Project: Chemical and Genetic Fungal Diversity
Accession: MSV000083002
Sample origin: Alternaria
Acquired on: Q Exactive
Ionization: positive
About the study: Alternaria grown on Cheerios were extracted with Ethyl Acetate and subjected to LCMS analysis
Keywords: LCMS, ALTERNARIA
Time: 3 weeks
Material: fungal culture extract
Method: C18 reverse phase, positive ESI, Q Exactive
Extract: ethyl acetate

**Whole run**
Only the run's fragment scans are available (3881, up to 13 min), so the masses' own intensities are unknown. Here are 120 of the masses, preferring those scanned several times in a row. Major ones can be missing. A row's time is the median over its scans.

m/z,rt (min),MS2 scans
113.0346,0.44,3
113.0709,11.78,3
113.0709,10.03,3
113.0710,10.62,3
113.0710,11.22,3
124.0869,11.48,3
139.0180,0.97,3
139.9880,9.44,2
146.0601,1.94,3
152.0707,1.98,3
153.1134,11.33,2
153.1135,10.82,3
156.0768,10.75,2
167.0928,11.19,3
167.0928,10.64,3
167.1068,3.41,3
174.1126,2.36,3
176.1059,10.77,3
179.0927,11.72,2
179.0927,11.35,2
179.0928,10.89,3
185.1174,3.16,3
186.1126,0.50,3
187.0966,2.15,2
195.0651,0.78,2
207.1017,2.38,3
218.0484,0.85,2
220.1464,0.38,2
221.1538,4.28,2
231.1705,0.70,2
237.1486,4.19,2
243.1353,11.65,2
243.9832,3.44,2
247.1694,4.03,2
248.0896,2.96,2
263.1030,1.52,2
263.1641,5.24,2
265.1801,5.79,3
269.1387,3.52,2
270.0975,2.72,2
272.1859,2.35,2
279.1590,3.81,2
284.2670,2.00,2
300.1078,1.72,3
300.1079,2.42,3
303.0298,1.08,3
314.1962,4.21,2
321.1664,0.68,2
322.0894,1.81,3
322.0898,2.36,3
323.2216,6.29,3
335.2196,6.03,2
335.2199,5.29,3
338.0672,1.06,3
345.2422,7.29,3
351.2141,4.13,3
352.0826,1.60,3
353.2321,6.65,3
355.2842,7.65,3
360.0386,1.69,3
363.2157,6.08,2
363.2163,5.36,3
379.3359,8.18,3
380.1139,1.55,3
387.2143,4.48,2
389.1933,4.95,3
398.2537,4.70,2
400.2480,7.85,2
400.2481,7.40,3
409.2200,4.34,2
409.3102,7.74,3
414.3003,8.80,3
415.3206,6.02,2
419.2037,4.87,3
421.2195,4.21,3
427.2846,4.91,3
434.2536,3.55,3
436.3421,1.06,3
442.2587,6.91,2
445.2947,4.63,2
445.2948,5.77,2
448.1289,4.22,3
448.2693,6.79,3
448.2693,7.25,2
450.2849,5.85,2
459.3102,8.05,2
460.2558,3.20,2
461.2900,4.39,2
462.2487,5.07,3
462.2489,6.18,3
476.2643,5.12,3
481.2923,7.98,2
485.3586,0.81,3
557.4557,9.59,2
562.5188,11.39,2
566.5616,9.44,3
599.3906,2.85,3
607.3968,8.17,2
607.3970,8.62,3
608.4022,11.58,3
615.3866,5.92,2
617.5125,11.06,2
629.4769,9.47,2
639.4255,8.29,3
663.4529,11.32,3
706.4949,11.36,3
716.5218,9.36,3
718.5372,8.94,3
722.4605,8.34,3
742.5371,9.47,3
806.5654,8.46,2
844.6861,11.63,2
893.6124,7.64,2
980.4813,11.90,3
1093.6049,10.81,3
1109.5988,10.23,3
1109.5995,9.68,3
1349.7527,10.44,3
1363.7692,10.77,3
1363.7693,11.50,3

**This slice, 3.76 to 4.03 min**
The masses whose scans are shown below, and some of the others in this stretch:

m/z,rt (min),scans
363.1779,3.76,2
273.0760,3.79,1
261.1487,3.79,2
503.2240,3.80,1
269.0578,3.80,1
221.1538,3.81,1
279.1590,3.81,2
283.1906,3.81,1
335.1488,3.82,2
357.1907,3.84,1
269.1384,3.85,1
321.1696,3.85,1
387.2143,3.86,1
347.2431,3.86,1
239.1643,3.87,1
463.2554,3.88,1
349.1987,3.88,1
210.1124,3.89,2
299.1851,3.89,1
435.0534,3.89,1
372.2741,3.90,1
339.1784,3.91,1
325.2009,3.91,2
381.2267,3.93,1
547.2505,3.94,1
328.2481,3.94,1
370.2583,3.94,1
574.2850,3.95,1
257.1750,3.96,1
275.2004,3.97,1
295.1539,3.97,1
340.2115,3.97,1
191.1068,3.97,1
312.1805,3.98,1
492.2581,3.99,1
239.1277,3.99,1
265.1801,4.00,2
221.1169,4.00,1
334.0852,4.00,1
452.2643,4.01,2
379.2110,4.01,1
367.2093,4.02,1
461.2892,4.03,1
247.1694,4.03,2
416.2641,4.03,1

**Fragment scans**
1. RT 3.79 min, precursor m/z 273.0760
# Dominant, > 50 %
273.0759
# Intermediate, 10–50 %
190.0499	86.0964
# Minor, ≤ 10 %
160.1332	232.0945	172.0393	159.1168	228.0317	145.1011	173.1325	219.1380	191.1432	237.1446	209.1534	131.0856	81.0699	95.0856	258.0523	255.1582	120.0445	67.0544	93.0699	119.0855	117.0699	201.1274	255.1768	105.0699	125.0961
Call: Low-mass fragments fit 131.0856 C10H11+, 119.0855 C9H11+, 93.0699 C7H9+, 86.0964 C5H12N+, 67.0544 C5H7+. No formula scored well. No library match.

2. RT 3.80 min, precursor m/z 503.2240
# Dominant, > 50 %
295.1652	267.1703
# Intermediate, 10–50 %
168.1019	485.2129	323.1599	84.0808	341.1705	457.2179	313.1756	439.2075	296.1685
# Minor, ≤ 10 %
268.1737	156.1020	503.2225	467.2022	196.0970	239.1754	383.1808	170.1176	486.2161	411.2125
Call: Neutral losses: H2O to 485.2129, CH2O2 to 457.2179, C6H10O5 to 341.1705, C6H12O6 to 323.1599. Low-mass fragments fit 156.1020 C8H14NO2+, 84.0808 C5H10N+. Tentative formulas, best first: C22H35N2O11+, score 0.82. If right, neutral C22H34N2O11, [M+H]+. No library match.

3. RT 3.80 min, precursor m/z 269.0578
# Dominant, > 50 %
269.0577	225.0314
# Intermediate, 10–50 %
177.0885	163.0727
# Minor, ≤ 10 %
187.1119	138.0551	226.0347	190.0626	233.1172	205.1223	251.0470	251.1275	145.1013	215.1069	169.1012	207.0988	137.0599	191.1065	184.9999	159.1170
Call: Best ion formula, uncertain: C13H14ClO4+. Confidence 0.67.
Candidates for C13H13ClO4 [M+H]+, with the chance of each:
  Cc1cc(O)c2c(=O)cc(CC(C)O)oc2c1Cl, p=18%
  Cc1cc(O)c(Cl)c2oc(CC(C)O)cc(=O)c12 (in silico), p=4%
  Cc1c(Cl)c(O)cc2oc(CC(C)O)cc(=O)c12 (in silico), p=3%
  none of these, p=75%

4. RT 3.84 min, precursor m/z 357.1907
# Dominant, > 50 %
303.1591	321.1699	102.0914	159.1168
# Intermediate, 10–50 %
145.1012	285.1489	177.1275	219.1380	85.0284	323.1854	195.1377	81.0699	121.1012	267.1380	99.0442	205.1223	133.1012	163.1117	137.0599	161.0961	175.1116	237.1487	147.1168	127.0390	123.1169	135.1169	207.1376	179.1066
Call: Neutral losses: 2 H2O to 321.1699, 3 H2O to 303.1591, C6H10O5 to 195.1377, C6H12O6 to 177.1275. Likely formula C18H28O7 ([M+H]+, ion C18H29O7+). Confidence 0.79.

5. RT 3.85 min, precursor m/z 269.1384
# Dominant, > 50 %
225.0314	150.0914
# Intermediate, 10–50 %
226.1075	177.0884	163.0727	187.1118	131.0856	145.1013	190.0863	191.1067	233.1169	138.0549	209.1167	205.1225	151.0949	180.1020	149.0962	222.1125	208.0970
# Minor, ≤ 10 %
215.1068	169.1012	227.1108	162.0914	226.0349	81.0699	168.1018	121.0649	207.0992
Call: Neutral losses: 2 H2O to 233.1169, C2H4O2 to 209.1167, CH2O2 + H2O to 205.1225. Best ion formula, uncertain: C14H21O5+.

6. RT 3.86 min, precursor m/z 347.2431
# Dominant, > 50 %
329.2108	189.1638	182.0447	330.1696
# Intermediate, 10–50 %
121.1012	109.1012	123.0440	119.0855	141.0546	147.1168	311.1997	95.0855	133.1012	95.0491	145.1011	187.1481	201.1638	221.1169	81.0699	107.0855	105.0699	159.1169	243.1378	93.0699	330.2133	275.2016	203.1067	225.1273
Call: Likely formula C18H34O6 ([M+H]+, ion C18H35O6+). A better scan would help confirm this. Confidence 0.82.

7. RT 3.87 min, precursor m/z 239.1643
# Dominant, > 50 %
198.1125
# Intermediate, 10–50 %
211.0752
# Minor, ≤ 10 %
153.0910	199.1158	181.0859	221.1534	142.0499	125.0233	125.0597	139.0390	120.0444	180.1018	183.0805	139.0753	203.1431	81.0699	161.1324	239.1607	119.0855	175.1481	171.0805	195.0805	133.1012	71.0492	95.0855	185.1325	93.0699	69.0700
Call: Best ion formula, uncertain: C14H23O3+. Much of the strong signal is not assigned to this ion.

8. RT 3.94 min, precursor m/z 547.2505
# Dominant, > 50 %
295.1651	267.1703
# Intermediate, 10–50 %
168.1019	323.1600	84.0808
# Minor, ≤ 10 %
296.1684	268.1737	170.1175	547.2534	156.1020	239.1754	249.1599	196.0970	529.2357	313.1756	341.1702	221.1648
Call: Low-mass fragments fit 170.1175 C9H16NO2+, 84.0808 C5H10N+. No formula scored well. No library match.

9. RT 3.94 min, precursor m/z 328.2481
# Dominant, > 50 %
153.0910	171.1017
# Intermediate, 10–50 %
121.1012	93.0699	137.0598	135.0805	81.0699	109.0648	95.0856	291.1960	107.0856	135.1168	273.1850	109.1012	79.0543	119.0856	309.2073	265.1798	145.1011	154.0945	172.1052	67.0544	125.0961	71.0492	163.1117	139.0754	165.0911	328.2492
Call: Likely formula C18H30O4 ([M+NH4]+, ion C18H34NO4+). Confidence 0.90.

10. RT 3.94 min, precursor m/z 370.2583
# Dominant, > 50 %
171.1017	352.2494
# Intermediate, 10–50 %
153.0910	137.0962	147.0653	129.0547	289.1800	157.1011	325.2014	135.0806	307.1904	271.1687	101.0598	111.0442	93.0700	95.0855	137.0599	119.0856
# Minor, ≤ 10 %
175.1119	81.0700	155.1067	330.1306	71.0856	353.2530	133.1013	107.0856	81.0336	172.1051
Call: The ion is C20H36NO5+. Confidence 1.00.

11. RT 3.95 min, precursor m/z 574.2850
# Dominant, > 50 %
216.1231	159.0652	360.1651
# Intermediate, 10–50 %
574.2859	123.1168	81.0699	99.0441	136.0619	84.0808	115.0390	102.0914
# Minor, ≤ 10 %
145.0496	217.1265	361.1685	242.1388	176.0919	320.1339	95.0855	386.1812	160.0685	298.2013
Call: Best ion formula, uncertain: C27H44NO12+. Confidence 0.78.

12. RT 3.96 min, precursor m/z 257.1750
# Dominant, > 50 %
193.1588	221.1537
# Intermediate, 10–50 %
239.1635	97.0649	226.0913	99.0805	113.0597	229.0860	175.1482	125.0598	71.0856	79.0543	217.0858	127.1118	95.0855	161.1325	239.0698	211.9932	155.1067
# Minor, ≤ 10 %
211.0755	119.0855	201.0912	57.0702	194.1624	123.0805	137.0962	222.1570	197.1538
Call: The ion is C14H25O4+. Confidence 1.00.

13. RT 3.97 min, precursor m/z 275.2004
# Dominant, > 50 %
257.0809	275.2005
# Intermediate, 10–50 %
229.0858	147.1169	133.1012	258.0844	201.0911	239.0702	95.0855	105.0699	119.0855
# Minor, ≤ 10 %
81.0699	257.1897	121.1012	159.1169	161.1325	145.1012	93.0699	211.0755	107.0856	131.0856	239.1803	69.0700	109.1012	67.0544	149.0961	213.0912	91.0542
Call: The ion is C18H27O2+.

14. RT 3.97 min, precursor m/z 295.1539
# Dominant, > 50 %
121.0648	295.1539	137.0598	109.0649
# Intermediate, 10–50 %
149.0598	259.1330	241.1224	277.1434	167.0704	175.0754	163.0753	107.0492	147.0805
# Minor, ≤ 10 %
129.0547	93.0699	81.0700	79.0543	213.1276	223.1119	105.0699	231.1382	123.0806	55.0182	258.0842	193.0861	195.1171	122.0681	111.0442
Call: The ion is C16H23O5+. Confidence 1.00.

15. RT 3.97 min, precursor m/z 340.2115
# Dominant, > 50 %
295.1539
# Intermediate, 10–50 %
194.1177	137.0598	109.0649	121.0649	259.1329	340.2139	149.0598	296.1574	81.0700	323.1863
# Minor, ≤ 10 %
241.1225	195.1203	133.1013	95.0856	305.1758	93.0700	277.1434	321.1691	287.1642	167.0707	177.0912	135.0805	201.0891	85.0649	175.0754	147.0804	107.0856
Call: Best ion formula, uncertain: C18H30NO5+. Confidence 0.79.

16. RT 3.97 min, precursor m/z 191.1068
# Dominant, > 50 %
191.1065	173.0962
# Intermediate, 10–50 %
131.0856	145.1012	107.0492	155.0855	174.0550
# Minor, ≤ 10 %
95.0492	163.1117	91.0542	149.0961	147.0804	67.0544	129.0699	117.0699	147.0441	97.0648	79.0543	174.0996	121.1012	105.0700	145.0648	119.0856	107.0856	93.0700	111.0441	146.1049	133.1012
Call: The ion is C12H15O2+. Confidence 1.00.

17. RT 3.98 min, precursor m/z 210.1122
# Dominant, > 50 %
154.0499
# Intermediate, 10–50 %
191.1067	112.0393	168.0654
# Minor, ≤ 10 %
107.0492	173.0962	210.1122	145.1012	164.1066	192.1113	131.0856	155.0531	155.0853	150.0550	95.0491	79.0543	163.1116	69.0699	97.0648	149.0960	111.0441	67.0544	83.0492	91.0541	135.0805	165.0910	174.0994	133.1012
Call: Neutral losses: C3H6 to 168.0654, C4H8 to 154.0499. Likely formula C11H15NO3 ([M+H]+, ion C11H16NO3+). Confidence 0.86.

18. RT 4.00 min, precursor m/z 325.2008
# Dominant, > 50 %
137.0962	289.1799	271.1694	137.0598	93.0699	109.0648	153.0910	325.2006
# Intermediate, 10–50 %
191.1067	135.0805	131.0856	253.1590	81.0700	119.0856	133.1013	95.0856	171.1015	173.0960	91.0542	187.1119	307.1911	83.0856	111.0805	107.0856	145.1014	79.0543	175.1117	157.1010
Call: The ion is C18H29O5+. Confidence 0.99.

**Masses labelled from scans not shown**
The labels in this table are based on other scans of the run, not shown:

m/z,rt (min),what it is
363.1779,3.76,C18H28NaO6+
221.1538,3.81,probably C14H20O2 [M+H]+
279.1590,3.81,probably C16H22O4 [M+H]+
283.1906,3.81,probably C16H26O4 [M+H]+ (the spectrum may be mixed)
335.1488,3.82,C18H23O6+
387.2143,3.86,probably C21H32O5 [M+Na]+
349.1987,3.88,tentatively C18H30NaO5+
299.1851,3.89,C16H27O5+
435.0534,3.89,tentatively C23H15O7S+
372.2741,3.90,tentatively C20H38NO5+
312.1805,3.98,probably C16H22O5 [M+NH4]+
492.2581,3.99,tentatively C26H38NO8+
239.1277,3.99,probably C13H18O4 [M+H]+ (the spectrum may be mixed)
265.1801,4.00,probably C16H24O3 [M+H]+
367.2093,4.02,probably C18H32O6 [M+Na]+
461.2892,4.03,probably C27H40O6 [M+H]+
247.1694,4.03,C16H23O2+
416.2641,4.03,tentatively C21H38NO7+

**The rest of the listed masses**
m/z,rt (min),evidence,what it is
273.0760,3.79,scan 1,unknown
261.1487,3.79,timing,probably [M+H-H2O]+ of the molecule that gives 279.1590 (C16H22O4)
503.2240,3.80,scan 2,unknown
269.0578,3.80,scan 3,tentatively C13H14ClO4+
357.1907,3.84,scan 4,probably C18H28O7 [M+H]+
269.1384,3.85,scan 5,tentatively C14H21O5+
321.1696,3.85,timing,probably [M+H-2H2O]+ of the molecule that gives 357.1907 (C18H28O7)
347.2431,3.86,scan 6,probably C18H34O6 [M+H]+
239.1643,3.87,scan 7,tentatively C14H23O3+ (the spectrum may be mixed)
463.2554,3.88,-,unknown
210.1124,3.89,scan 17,probably C11H15NO3 [M+H]+
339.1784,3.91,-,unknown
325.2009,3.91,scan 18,C18H29O5+
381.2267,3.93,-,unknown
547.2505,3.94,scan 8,unknown
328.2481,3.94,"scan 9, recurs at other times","probably C18H30O4 [M+NH4]+ (perhaps background, or a peak's tail)"
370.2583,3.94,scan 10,C20H36NO5+
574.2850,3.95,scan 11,tentatively C27H44NO12+
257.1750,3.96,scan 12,C14H25O4+
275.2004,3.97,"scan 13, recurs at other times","probably C18H27O2+ (perhaps background, or a peak's tail)"
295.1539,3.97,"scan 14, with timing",probably [M+H]+ of the molecule that gives 312.1805 (C16H22O5)
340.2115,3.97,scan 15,tentatively C18H30NO5+
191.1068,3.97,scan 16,C12H15O2+
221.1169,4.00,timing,probably [M+H-H2O]+ of the molecule that gives 239.1277 (C13H18O4)
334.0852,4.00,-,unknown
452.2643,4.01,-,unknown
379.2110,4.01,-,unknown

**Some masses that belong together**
- At 3.81 min, 2 masses probably come from one molecule, C16H22O4: 279.1590 [M+H]+ and 261.1487 [M+H-H2O]+.
- At 3.84 min, 2 masses probably come from one molecule, C18H28O7: 357.1907 [M+H]+ and 321.1696 [M+H-2H2O]+.
- At 3.98 min, 2 masses probably come from one molecule, C16H22O5: 312.1805 [M+NH4]+ and 295.1539 [M+H]+.
- At 3.99 min, 2 masses probably come from one molecule, C13H18O4: 239.1277 [M+H]+ and 221.1169 [M+H-H2O]+.